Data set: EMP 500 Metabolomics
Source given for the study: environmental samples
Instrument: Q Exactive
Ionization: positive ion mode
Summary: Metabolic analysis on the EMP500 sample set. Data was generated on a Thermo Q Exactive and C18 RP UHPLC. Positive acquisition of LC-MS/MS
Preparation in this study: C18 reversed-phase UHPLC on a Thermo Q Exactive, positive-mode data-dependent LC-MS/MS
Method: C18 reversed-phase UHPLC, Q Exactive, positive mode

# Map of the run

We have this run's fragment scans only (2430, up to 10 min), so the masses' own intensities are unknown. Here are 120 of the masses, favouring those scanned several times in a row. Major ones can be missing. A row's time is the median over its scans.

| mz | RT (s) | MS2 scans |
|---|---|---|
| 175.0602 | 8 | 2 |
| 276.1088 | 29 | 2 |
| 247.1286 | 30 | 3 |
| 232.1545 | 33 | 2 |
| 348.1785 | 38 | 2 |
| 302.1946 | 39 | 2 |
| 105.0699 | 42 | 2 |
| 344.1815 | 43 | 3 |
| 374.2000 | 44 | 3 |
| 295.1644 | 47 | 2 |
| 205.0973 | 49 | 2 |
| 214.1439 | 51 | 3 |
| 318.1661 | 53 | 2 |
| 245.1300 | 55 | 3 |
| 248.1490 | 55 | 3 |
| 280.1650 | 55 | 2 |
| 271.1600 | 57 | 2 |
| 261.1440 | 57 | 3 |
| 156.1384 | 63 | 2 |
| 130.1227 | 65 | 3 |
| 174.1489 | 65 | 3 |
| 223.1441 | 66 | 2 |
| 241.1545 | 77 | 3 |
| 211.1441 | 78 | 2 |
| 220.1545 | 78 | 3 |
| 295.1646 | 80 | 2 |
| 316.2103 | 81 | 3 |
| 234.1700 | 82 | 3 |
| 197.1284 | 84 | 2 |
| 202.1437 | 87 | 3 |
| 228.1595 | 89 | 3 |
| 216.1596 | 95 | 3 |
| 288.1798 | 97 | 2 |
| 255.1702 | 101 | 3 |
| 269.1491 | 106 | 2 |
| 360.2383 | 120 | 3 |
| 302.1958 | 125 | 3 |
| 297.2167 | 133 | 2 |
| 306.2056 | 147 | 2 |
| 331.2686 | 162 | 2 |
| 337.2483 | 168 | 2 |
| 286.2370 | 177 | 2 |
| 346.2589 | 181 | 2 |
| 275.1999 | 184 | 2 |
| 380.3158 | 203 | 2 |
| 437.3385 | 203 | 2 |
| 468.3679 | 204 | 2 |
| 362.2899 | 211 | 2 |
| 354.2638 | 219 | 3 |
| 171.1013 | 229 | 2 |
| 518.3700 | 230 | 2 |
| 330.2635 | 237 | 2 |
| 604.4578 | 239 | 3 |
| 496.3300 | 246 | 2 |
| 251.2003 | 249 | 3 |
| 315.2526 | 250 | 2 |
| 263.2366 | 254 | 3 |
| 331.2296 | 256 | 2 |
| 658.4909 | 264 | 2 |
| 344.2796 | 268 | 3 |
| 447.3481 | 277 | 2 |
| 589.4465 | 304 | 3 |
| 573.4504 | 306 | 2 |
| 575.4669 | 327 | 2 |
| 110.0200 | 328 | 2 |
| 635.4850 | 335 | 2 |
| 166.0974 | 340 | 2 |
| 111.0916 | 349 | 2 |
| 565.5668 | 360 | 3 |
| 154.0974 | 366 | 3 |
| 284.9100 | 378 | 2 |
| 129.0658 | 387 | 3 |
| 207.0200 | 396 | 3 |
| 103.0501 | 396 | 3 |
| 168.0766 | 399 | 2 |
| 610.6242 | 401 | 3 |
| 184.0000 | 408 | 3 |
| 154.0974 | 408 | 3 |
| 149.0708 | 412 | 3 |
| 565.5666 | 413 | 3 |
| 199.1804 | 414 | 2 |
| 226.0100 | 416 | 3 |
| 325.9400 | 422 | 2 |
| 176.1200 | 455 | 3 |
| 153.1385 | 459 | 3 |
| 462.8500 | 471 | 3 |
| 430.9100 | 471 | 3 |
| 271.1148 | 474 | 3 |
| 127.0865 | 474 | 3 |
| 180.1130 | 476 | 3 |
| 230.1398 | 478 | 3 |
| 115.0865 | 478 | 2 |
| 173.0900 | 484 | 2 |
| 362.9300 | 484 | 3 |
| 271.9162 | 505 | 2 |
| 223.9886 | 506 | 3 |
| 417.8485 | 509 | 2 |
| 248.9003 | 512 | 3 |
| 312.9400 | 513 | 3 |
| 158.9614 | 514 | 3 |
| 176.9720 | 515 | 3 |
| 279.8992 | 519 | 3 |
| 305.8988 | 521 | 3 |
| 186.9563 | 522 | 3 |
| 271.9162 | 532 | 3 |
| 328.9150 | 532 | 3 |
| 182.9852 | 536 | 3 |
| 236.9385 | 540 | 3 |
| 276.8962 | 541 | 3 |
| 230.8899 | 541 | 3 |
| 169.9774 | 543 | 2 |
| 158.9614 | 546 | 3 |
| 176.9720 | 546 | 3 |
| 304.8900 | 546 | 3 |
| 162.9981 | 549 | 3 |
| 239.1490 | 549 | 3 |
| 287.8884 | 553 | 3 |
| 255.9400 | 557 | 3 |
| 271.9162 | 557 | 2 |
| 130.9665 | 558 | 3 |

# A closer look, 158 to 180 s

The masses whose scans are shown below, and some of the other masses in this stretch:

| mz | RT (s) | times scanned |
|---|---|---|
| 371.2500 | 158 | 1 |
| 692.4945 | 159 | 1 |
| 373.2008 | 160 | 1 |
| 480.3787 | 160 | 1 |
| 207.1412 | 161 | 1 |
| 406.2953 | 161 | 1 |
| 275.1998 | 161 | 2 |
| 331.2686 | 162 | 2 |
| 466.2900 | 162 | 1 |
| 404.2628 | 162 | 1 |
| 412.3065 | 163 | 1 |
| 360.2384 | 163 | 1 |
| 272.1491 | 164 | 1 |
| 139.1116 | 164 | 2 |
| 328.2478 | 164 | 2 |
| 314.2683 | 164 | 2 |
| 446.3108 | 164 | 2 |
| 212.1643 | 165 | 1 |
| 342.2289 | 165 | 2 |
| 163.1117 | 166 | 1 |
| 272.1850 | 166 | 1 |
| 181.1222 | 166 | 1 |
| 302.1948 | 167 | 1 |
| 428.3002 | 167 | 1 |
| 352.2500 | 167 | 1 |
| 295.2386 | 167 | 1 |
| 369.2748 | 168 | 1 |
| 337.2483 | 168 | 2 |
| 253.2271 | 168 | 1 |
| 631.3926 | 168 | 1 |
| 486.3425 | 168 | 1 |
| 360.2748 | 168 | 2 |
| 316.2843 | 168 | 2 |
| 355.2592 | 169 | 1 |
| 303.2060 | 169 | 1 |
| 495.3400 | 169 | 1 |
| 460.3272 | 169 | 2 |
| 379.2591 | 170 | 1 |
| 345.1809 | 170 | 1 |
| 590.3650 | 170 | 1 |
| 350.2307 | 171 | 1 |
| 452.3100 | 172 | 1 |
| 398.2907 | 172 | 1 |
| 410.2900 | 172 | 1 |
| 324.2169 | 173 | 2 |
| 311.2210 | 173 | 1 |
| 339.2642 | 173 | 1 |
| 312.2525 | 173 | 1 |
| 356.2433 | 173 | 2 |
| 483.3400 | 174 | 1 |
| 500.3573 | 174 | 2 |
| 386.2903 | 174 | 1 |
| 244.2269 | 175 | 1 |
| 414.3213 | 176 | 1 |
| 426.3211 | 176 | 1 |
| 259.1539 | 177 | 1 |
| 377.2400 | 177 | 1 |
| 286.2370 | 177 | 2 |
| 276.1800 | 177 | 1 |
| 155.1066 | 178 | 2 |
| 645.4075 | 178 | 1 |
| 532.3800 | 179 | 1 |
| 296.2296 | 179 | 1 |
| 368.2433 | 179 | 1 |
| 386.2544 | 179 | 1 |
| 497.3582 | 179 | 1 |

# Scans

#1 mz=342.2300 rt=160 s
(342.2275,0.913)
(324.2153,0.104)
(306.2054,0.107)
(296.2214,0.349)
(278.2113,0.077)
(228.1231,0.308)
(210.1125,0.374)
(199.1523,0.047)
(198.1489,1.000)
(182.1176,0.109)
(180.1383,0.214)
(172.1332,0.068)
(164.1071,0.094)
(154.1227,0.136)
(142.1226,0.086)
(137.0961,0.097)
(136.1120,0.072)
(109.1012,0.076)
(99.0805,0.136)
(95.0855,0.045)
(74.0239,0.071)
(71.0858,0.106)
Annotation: By mass alone: 136.1120 C9H14N+, 109.1012 C8H13+, 74.0239 C2H4NO2+, 71.0858 C5H11+. No confident formula. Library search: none.

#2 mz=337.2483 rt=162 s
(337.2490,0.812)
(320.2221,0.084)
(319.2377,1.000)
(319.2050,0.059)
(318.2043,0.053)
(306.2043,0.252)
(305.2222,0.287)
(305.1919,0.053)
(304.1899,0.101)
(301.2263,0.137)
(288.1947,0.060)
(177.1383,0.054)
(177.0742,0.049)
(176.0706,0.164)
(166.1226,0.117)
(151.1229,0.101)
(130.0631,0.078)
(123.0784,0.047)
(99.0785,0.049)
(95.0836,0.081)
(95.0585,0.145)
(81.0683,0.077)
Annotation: The ion is C19H33N2O3+. Confidence 0.92.
Chance of each structure for C19H32N2O3 [M+H]+: 8-(5-octyl-2-oxoimidazol-4-yl)octanoic acid, CCCCCCCCC1=NC(=O)N=C1CCCCCCCC(=O)O: 0.13; not listed: 0.87
Peaks: 151.1229 C9H15N2+; 166.1226 C10H16NO+; 176.0706 C10H10NO2+; 177.1383 C11H17N2+; 288.1947 C18H26NO2+; 301.2263 C19H29N2O+ (loss of 2 H2O); 305.2222 C18H29N2O2+ (loss of CH4O); 319.2377 C19H31N2O2+ (loss of H2O); 320.2221 C19H30NO3+ (loss of NH3); 337.2490 C19H33N2O3+ (precursor)

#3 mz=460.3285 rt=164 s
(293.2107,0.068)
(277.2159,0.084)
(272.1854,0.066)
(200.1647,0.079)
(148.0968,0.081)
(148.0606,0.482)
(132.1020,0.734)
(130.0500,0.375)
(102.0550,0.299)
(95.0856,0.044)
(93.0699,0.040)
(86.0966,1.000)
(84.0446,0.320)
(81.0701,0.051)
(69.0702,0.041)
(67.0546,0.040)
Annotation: By mass alone: 148.0968 C6H14NO3+, 132.1020 C6H14NO2+, 130.0500 C5H8NO3+, 102.0550 C4H8NO2+, 86.0966 C5H12N+, 84.0446 C4H6NO+, 81.0701 C6H9+. Formula candidates: C24H46NO7+ 0.12. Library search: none.

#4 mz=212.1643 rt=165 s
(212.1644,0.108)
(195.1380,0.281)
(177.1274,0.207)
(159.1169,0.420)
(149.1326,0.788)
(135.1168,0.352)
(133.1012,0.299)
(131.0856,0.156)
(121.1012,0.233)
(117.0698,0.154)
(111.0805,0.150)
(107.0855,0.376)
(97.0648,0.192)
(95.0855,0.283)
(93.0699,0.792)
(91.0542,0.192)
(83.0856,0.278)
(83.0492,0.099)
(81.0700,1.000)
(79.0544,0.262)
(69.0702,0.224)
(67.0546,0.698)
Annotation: The ion is C12H22NO2+. Confidence 1.00.
Peaks: 67.0546 C5H7+; 69.0702 C5H9+; 79.0544 C6H7+; 81.0700 C6H9+; 83.0492 C5H7O+; 83.0856 C6H11+; 91.0542 C7H7+; 93.0699 C7H9+; 95.0855 C7H11+; 97.0648 C6H9O+; 107.0855 C8H11+; 111.0805 C7H11O+; 117.0698 C9H9+; 131.0856 C10H11+; 133.1012 C10H13+; 135.1168 C10H15+ (loss of C2H7NO2); 149.1326 C11H17+ (loss of CH5NO2); 159.1169 C12H15+ (loss of 2 H2O + NH3); 177.1274 C12H17O+ (loss of H2O + NH3); 195.1380 C12H19O2+ (loss of NH3); 212.1644 C12H22NO2+ (precursor)

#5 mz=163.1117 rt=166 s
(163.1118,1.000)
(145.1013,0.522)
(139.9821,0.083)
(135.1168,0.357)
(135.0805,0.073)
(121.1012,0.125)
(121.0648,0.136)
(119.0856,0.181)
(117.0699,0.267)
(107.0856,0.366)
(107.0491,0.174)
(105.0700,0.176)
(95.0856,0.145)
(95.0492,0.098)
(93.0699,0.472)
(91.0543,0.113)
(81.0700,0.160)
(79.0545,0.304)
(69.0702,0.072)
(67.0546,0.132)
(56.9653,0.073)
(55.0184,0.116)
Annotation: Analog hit: 3-(2-methylpropyl)-3a,4,5,6-tetrahydro-2-benzofuran-1(3h)-one | CC(C)CC1OC(=O)C2=CCCCC21 | [M+H-H2O]+ | delta -14.0157 | -CH2. That gives C11H15O+. The formula is firmer than the structure.
Peaks: 55.0184 C3H3O+; 67.0546 C5H7+ (loss of C6H8O); 69.0702 C5H9+ (loss of C6H6O); 79.0545 C6H7+ (loss of C5H8O); 81.0700 C6H9+ (loss of C5H6O); 91.0543 C7H7+ (loss of C4H8O); 93.0699 C7H9+ (loss of C4H6O); 95.0492 C6H7O+ (loss of C5H8); 95.0856 C7H11+ (loss of C4H4O); 105.0700 C8H9+ (loss of C3H6O); 107.0491 C7H7O+ (loss of C4H8); 107.0856 C8H11+ (loss of C3H4O); 117.0699 C9H9+ (loss of C2H6O); 119.0856 C9H11+ (loss of C2H4O); 121.0648 C8H9O+ (loss of C3H6); 135.0805 C9H11O+ (loss of C2H4); 135.1168 C10H15+ (loss of CO); 145.1013 C11H13+ (loss of H2O); 163.1118 C11H15O+ (precursor)

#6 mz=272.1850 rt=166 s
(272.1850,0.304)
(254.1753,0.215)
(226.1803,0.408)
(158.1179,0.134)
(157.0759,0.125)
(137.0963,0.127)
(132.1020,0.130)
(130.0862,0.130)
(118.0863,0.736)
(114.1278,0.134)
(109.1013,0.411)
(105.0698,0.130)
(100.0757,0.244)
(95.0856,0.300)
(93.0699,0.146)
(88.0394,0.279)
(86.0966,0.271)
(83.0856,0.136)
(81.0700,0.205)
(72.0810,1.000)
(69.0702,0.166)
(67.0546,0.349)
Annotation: The ion is C14H26NO4+. Confidence 0.99.
Peaks: 67.0546 C5H7+; 69.0702 C5H9+; 72.0810 C4H10N+; 81.0700 C6H9+; 83.0856 C6H11+; 86.0966 C5H12N+; 88.0394 C3H6NO2+; 93.0699 C7H9+; 95.0856 C7H11+; 100.0757 C5H10NO+; 105.0698 C8H9+; 109.1013 C8H13+; 114.1278 C7H16N+; 118.0863 C5H12NO2+; 130.0862 C6H12NO2+; 132.1020 C6H14NO2+; 137.0963 C9H13O+; 158.1179 C8H16NO2+; 226.1803 C13H24NO2+ (loss of CH2O2); 254.1753 C14H24NO3+ (loss of H2O); 272.1850 C14H26NO4+ (precursor)

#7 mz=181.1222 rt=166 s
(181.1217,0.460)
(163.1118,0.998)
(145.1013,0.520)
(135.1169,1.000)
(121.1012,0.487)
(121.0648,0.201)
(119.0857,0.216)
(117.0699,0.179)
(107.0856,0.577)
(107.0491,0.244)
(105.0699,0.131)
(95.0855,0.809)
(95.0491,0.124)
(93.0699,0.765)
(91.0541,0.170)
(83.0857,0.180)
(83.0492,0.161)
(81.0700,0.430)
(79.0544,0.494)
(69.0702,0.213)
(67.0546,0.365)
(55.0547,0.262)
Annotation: The ion is C11H17O2+. Confidence 1.00.
Peaks: 55.0547 C4H7+; 67.0546 C5H7+; 69.0702 C5H9+; 79.0544 C6H7+; 81.0700 C6H9+; 83.0492 C5H7O+ (loss of C6H10O); 83.0857 C6H11+ (loss of C5H6O2); 91.0541 C7H7+ (loss of C4H10O2); 93.0699 C7H9+ (loss of C4H8O2); 95.0491 C6H7O+ (loss of C5H10O); 95.0855 C7H11+ (loss of C4H6O2); 105.0699 C8H9+ (loss of C3H8O2); 107.0491 C7H7O+ (loss of C4H10O); 107.0856 C8H11+ (loss of C3H6O2); 117.0699 C9H9+; 119.0857 C9H11+ (loss of C2H6O2); 121.0648 C8H9O+ (loss of C3H8O); 135.1169 C10H15+ (loss of CH2O2); 145.1013 C11H13+ (loss of 2 H2O); 163.1118 C11H15O+ (loss of H2O); 181.1217 C11H17O2+ (precursor)

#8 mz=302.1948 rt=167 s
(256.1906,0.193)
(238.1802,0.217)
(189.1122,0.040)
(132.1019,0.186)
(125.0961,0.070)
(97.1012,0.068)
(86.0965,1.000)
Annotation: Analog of 3-hydroxypentanoyl leucine (CCC(O)CC(=O)NC(CC(C)C)C(=O)O); mass difference +70.0419, +C4H6O. Likely C15H27NO5, observed as [M+H]+. The link is tentative.
Peaks: 86.0965 C5H12N+; 125.0961 C8H13O+; 132.1019 C6H14NO2+; 238.1802 C14H24NO2+ (loss of CH2O2 + H2O); 256.1906 C14H26NO3+ (loss of CH2O2)

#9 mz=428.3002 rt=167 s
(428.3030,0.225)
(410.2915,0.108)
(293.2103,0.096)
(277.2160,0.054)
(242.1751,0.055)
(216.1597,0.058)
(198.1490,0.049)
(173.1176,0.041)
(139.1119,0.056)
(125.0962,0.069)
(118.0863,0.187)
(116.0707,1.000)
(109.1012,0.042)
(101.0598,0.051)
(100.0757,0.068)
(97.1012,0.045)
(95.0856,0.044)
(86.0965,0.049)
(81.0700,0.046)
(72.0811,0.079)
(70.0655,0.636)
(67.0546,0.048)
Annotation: The ion is C23H42NO6+. Confidence 0.92.
Peaks: 67.0546 C5H7+; 70.0655 C4H8N+; 72.0811 C4H10N+; 81.0700 C6H9+; 86.0965 C5H12N+; 95.0856 C7H11+; 97.1012 C7H13+; 100.0757 C5H10NO+; 101.0598 C5H9O2+; 109.1012 C8H13+; 116.0707 C5H10NO2+; 118.0863 C5H12NO2+; 125.0962 C8H13O+; 139.1119 C9H15O+; 173.1176 C9H17O3+; 198.1490 C11H20NO2+; 216.1597 C11H22NO3+; 242.1751 C13H24NO3+; 277.2160 C18H29O2+; 293.2103 C18H29O3+; 410.2915 C23H40NO5+ (loss of H2O); 428.3030 C23H42NO6+ (precursor)

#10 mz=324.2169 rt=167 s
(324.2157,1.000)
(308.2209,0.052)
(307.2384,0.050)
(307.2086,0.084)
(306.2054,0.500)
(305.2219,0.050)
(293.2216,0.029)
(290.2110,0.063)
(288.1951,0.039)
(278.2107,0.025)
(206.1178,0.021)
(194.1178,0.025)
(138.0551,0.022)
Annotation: The ion is C18H30NO4+. This scan alone may not settle the call. Confidence 0.94.
Peaks: 138.0551 C7H8NO2+; 194.1178 C11H16NO2+; 206.1178 C12H16NO2+; 278.2107 C17H28NO2+ (loss of CH2O2); 288.1951 C18H26NO2+ (loss of 2 H2O); 306.2054 C18H28NO3+ (loss of H2O); 324.2157 C18H30NO4+ (precursor)

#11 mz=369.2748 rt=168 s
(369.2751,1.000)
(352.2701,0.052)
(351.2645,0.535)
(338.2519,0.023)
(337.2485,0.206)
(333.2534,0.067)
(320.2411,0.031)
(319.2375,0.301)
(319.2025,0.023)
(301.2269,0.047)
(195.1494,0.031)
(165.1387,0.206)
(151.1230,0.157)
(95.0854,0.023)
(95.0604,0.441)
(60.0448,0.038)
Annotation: Likely formula C20H36N2O4 ([M+H]+, ion C20H37N2O4+). Confidence 0.73.
Peaks: 60.0448 C2H6NO+; 95.0604 C5H7N2+; 95.0854 C7H11+; 151.1230 C9H15N2+; 165.1387 C10H17N2+; 195.1494 C11H19N2O+; 301.2269 C19H29N2O+; 319.2375 C19H31N2O2+; 333.2534 C20H33N2O2+ (loss of 2 H2O); 337.2485 C19H33N2O3+ (loss of CH4O); 351.2645 C20H35N2O3+ (loss of H2O); 369.2751 C20H37N2O4+ (precursor)

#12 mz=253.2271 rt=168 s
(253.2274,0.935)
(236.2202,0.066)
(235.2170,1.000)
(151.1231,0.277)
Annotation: Likely formula C15H28N2O ([M+H]+, ion C15H29N2O+). Confidence 0.95.
Peaks: 151.1231 C9H15N2+; 235.2170 C15H27N2+ (loss of H2O); 253.2274 C15H29N2O+ (precursor)

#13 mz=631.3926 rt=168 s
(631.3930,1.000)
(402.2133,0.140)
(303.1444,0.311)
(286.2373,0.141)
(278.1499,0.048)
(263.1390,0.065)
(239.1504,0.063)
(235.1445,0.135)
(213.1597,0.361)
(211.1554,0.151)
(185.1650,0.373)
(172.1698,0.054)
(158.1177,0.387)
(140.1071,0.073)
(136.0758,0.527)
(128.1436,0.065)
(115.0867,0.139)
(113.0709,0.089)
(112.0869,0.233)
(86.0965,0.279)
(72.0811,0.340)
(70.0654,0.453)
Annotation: Likely formula C31H50N8O6 ([M+H]+, ion C31H51N8O6+). Confidence 0.95.
Chance of each structure for C31H50N8O6 [M+H]+: CC(C)CC1NC(=O)C(C(C)C)NC(=O)C(CCCNC(=N)N)NC(=O)C(Cc2ccc(O)cc2)NC(=O)C(C(C)C)NC1=O: 0.14; not listed: 0.86
Peaks: 70.0654 C4H8N+; 72.0811 C4H10N+; 86.0965 C5H12N+; 112.0869 C5H10N3+; 113.0709 C5H9N2O+; 115.0867 C5H11N2O+; 128.1436 C8H18N+; 136.0758 C8H10NO+; 140.1071 C8H14NO+; 158.1177 C8H16NO2+; 172.1698 C10H22NO+; 185.1650 C10H21N2O+; 211.1554 C10H19N4O+; 213.1597 C11H21N2O2+; 235.1445 C13H19N2O2+; 239.1504 C11H19N4O2+; 263.1390 C14H19N2O3+; 278.1499 C14H20N3O3+; 286.2373 C16H32NO3+; 303.1444 C15H19N4O3+; 402.2133 C20H28N5O4+; 631.3930 C31H51N8O6+ (precursor)

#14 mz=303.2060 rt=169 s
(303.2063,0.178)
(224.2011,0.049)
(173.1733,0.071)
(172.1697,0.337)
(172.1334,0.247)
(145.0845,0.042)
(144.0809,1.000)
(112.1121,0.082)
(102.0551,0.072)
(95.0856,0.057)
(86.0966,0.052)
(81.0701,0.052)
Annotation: Likely formula C18H26N2O2 ([M+H]+, ion C18H27N2O2+). Confidence 0.83.
Peaks: 81.0701 C6H9+; 86.0966 C5H12N+; 95.0856 C7H11+; 102.0551 C4H8NO2+; 112.1121 C7H14N+; 144.0809 C10H10N+; 172.1334 C9H18NO2+; 172.1697 C10H22NO+; 303.2063 C18H27N2O2+ (precursor)

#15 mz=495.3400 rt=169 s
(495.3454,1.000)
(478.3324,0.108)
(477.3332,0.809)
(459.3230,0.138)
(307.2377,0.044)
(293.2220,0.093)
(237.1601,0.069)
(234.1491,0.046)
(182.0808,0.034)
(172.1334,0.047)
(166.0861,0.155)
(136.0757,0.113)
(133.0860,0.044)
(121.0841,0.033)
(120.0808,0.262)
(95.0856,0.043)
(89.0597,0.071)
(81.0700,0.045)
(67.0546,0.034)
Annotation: Formula candidates: C27H47N2O6+ 0.54. The first would be C27H46N2O6 as [M+H]+. Assuming C27H47N2O6+: assigned ions: 477.3332 C27H45N2O5+, 459.3230 C27H43N2O4+, 307.2377 C18H31N2O2+, 293.2220 C17H29N2O2+, 237.1601 C13H21N2O2+, 234.1491 C14H20NO2+, 182.0808 C9H12NO3+, 172.1334 C9H18NO2+, 166.0861 C9H12NO2+, 136.0757 C8H10NO+, 120.0808 C8H10N+, 95.0856 C7H11+, 81.0700 C6H9+, 67.0546 C5H7+. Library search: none.

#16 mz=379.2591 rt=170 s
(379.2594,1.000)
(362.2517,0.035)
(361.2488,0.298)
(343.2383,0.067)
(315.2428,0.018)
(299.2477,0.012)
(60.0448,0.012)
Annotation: The ion is C21H35N2O4+. Confidence 0.98.
Peaks: 60.0448 C2H6NO+; 299.2477 C20H31N2+ (loss of CH4O4); 315.2428 C20H31N2O+ (loss of CH2O2 + H2O); 343.2383 C21H31N2O2+ (loss of 2 H2O); 361.2488 C21H33N2O3+ (loss of H2O); 379.2594 C21H35N2O4+ (precursor)

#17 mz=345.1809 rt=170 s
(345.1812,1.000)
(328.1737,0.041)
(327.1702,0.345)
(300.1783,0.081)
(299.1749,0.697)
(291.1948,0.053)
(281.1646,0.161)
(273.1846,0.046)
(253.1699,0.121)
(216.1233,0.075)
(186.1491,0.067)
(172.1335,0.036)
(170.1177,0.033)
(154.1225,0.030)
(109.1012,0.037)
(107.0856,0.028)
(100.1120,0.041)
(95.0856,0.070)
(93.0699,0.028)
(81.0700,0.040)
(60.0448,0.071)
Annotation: Likely formula C19H24N2O4 ([M+H]+, ion C19H25N2O4+). Confidence 0.92.
Chance of each structure for C19H24N2O4 [M+H]+: CCC1(CC(=O)O)CCCN2CCC3(OC1=O)c1ccccc1NC23 (in silico): 0.11; CCc1c(C2CCCCc3c2[nH]c(C(=O)O)c3C)[nH]c(C(=O)O)c1C: 0.04; not listed: 0.85
Peaks: 60.0448 C2H6NO+; 81.0700 C6H9+; 93.0699 C7H9+; 95.0856 C7H11+; 100.1120 C6H14N+; 107.0856 C8H11+; 109.1012 C8H13+; 154.1225 C9H16NO+; 170.1177 C9H16NO2+; 172.1335 C9H18NO2+; 186.1491 C10H20NO2+; 216.1233 C10H18NO4+; 253.1699 C17H21N2+ (loss of C2H4O4); 273.1846 C18H25O2+ (loss of CN2O2); 281.1646 C18H21N2O+ (loss of CH2O2 + H2O); 299.1749 C18H23N2O2+ (loss of CH2O2); 327.1702 C19H23N2O3+ (loss of H2O); 345.1812 C19H25N2O4+ (precursor)

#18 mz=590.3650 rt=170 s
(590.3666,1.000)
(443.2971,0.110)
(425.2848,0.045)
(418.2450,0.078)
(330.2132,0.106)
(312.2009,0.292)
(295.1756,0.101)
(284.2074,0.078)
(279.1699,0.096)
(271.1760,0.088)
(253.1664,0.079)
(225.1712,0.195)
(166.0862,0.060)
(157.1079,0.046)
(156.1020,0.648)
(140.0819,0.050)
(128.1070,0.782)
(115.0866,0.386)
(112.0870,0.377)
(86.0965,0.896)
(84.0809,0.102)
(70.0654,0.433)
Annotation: By mass alone: 156.1020 C8H14NO2+, 115.0866 C5H11N2O+, 86.0965 C5H12N+, 84.0809 C5H10N+, 70.0654 C4H8N+. No confident formula. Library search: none.

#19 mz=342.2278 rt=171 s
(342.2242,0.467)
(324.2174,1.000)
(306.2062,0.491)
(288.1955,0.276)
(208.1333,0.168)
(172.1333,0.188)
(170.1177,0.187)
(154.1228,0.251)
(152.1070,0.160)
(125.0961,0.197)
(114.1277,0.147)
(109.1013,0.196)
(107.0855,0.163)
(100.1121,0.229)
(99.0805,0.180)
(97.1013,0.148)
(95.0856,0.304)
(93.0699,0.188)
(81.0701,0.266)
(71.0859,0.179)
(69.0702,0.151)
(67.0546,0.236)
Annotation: Likely formula C18H31NO5 ([M+H]+, ion C18H32NO5+). Confidence 0.78.
Peaks: 67.0546 C5H7+; 69.0702 C5H9+; 71.0859 C5H11+; 81.0701 C6H9+; 93.0699 C7H9+; 95.0856 C7H11+; 97.1013 C7H13+; 99.0805 C6H11O+; 100.1121 C6H14N+; 107.0855 C8H11+; 109.1013 C8H13+; 114.1277 C7H16N+; 125.0961 C8H13O+; 152.1070 C9H14NO+; 154.1228 C9H16NO+; 170.1177 C9H16NO2+; 172.1333 C9H18NO2+; 208.1333 C12H18NO2+; 288.1955 C18H26NO2+ (loss of 3 H2O); 306.2062 C18H28NO3+ (loss of 2 H2O); 324.2174 C18H30NO4+ (loss of H2O); 342.2242 C18H32NO5+ (precursor)

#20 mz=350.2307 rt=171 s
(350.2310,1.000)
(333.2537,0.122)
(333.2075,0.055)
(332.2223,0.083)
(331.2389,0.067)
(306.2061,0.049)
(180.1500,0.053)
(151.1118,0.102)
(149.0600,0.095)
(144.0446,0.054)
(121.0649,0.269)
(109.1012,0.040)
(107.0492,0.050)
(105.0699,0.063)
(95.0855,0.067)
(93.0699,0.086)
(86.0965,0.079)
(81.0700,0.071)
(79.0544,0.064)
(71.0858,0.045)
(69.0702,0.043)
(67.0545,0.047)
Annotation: The ion is C18H33NNaO4+. This ion alone may not settle the call. Confidence 0.91.
Peaks: 67.0545 C5H7+; 69.0702 C5H9+; 71.0858 C5H11+; 79.0544 C6H7+; 81.0700 C6H9+; 86.0965 C5H12N+; 93.0699 C7H9+; 95.0855 C7H11+; 105.0699 C8H9+; 107.0492 C7H7O+; 109.1012 C8H13+; 121.0649 C8H9O+; 149.0600 C9H9O2+; 151.1118 C10H15O+; 350.2310 C18H33NNaO4+ (precursor)

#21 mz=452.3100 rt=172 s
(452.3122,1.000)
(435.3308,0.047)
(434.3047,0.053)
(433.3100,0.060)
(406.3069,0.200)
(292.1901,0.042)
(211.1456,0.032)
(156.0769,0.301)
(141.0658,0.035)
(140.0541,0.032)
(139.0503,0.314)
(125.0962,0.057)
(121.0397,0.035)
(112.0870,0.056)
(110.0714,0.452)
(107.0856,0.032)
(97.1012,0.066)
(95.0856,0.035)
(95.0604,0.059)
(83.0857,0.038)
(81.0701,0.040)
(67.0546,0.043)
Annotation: Likely formula C24H41N3O5 ([M+H]+, ion C24H42N3O5+). Confidence 0.80.
Chance of each structure for C24H41N3O5 [M+H]+: O=C(O)CCCCCCCCCCCCCCCCC(=O)NC(Cc1cnc[nH]1)C(=O)O (in silico): 0.11; not listed: 0.89
Peaks: 67.0546 C5H7+; 81.0701 C6H9+; 83.0857 C6H11+; 95.0604 C5H7N2+; 95.0856 C7H11+; 97.1012 C7H13+; 107.0856 C8H11+; 110.0714 C5H8N3+; 112.0870 C5H10N3+; 121.0397 C6H5N2O+; 125.0962 C8H13O+; 139.0503 C6H7N2O2+; 141.0658 C6H9N2O2+; 156.0769 C6H10N3O2+; 292.1901 C17H26NO3+; 406.3069 C23H40N3O3+ (loss of CH2O2); 452.3122 C24H42N3O5+ (precursor)

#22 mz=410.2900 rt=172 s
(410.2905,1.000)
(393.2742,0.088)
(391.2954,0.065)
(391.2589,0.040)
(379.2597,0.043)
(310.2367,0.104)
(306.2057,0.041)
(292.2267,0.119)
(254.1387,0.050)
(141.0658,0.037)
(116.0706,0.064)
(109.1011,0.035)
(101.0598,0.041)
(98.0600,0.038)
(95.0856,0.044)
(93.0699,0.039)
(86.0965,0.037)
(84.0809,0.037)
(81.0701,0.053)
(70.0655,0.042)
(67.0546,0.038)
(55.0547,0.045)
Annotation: Tentative composition C23H40NO5+. Confidence 0.62.
Peaks: 55.0547 C4H7+; 67.0546 C5H7+; 70.0655 C4H8N+; 81.0701 C6H9+; 84.0809 C5H10N+; 86.0965 C5H12N+; 93.0699 C7H9+; 95.0856 C7H11+; 98.0600 C5H8NO+; 101.0598 C5H9O2+; 109.1011 C8H13+; 116.0706 C5H10NO2+; 254.1387 C13H20NO4+; 292.2267 C18H30NO2+; 306.2057 C18H28NO3+; 310.2367 C18H32NO3+; 410.2905 C23H40NO5+ (precursor)

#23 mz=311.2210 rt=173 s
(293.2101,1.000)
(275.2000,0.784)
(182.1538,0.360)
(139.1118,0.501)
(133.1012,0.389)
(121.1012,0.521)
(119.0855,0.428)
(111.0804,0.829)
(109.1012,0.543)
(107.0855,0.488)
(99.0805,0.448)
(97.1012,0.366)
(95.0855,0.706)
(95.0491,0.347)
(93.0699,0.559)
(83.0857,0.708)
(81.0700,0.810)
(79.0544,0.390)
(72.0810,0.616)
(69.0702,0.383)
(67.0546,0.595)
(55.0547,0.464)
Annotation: Mass differences fit H2O to 293.2101, 2 H2O to 275.2000. By mass alone: 133.1012 C10H13+, 119.0855 C9H11+, 109.1012 C8H13+, 107.0855 C8H11+, 97.1012 C7H13+, 95.0855 C7H11+, 93.0699 C7H9+, 83.0857 C6H11+, 81.0700 C6H9+, 79.0544 C6H7+, 72.0810 C4H10N+, 69.0702 C5H9+, 67.0546 C5H7+, 55.0547 C4H7+. No confident formula. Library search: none.

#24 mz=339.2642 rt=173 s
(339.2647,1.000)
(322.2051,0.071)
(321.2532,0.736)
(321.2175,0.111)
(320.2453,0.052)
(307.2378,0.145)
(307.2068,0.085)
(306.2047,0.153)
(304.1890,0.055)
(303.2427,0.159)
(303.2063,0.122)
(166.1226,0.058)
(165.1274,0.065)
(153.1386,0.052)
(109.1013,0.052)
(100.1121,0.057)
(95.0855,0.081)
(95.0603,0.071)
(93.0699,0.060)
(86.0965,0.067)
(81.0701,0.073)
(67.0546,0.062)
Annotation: Tentative composition C19H35N2O3+. Confidence 0.72.
Peaks: 67.0546 C5H7+; 81.0701 C6H9+; 86.0965 C5H12N+; 93.0699 C7H9+; 95.0603 C5H7N2+; 95.0855 C7H11+; 100.1121 C6H14N+; 109.1013 C8H13+; 153.1386 C9H17N2+; 165.1274 C11H17O+; 166.1226 C10H16NO+; 303.2427 C19H31N2O+ (loss of 2 H2O); 307.2378 C18H31N2O2+ (loss of CH4O); 321.2532 C19H33N2O2+ (loss of H2O); 339.2647 C19H35N2O3+ (precursor)

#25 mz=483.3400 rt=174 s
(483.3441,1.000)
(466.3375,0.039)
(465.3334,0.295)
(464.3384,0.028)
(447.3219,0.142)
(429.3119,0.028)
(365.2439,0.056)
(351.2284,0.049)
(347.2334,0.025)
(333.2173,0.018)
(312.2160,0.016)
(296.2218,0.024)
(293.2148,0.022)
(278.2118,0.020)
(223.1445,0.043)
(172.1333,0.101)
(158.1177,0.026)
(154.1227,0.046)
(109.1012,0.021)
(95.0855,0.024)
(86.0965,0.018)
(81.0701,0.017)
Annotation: By mass alone: 158.1177 C8H16NO2+, 109.1012 C8H13+, 95.0855 C7H11+, 86.0965 C5H12N+, 81.0701 C6H9+. No confident formula. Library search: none.

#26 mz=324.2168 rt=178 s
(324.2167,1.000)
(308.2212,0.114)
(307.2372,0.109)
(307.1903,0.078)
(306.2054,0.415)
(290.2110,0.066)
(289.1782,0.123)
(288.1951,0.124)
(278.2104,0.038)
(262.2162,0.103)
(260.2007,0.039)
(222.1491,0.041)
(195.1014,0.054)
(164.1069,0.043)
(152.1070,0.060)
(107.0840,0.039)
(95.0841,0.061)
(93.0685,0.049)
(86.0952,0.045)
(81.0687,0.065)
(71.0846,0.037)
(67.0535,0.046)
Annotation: The ion is C18H30NO4+. Confidence 0.99.
Peaks: 67.0535 C5H7+; 71.0846 C5H11+; 152.1070 C9H14NO+; 164.1069 C10H14NO+; 195.1014 C11H15O3+; 222.1491 C13H20NO2+; 260.2007 C17H26NO+ (loss of CH2O2 + H2O); 262.2162 C17H28NO+ (loss of CH2O3); 278.2104 C17H28NO2+ (loss of CH2O2); 288.1951 C18H26NO2+ (loss of 2 H2O); 289.1782 C18H25O3+ (loss of H2O + NH3); 306.2054 C18H28NO3+ (loss of H2O); 307.1903 C18H27O4+ (loss of NH3); 324.2167 C18H30NO4+ (precursor)

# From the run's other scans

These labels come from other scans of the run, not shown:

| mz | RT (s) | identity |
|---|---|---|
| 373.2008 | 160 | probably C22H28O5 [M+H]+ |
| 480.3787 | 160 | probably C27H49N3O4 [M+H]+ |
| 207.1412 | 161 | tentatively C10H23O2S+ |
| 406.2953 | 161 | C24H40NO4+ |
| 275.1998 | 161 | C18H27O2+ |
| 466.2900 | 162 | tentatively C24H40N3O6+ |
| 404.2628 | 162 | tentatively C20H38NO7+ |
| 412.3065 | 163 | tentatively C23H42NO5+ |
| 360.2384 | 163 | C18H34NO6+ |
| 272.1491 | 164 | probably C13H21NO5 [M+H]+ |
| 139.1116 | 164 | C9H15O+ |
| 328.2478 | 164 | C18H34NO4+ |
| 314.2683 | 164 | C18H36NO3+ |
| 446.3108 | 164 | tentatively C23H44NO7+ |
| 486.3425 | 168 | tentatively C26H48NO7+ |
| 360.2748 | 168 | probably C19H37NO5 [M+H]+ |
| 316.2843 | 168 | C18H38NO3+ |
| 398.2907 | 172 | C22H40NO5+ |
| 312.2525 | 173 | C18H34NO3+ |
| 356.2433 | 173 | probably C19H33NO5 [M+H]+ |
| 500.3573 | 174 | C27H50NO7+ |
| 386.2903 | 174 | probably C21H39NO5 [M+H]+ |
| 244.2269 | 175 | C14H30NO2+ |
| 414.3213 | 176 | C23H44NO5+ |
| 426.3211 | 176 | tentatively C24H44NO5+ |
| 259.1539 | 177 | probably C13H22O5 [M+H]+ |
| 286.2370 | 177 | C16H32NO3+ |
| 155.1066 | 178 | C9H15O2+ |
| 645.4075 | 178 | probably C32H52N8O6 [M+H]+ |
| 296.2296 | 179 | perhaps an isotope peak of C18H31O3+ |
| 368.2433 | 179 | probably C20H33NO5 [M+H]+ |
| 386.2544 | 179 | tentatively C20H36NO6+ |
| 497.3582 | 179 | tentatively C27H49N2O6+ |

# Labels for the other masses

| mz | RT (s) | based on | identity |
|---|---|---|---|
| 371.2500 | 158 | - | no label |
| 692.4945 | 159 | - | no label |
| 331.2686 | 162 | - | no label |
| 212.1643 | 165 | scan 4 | C12H22NO2+ |
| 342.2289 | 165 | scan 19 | probably C18H31NO5 [M+H]+ |
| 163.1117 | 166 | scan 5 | C11H15O+ |
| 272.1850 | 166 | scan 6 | C14H26NO4+ |
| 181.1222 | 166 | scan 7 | C11H17O2+ |
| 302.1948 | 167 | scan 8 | probably C15H27NO5 [M+H]+ |
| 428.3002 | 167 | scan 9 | C23H42NO6+ |
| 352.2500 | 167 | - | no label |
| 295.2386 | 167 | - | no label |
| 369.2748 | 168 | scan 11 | probably C20H36N2O4 [M+H]+ |
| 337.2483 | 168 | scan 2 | C19H33N2O3+ |
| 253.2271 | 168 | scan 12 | probably C15H28N2O [M+H]+ |
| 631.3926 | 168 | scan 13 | probably C31H50N8O6 [M+H]+ |
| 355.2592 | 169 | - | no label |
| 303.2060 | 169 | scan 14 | probably C18H26N2O2 [M+H]+ |
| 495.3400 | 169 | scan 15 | no label |
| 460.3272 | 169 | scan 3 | no label |
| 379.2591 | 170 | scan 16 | C21H35N2O4+ |
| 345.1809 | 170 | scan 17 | probably C19H24N2O4 [M+H]+ |
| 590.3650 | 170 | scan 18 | no label |
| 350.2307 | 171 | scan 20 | probably C18H33NNaO4+ |
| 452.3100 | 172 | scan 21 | probably C24H41N3O5 [M+H]+ |
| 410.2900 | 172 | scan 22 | tentatively C23H40NO5+ |
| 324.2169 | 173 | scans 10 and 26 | probably C18H30NO4+ |
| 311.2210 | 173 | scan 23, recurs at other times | no label (perhaps background, or a peak's tail) |
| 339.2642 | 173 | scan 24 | tentatively C19H35N2O3+ |
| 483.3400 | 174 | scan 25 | no label |
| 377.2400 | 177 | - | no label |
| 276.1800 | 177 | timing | probably [M+NH4]+ of the molecule that gives 259.1539 (C13H22O5) |
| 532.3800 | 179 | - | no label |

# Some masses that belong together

- At 177 s, 2 masses probably come from one molecule, C13H22O5: 259.1539 [M+H]+ and 276.1800 [M+NH4]+.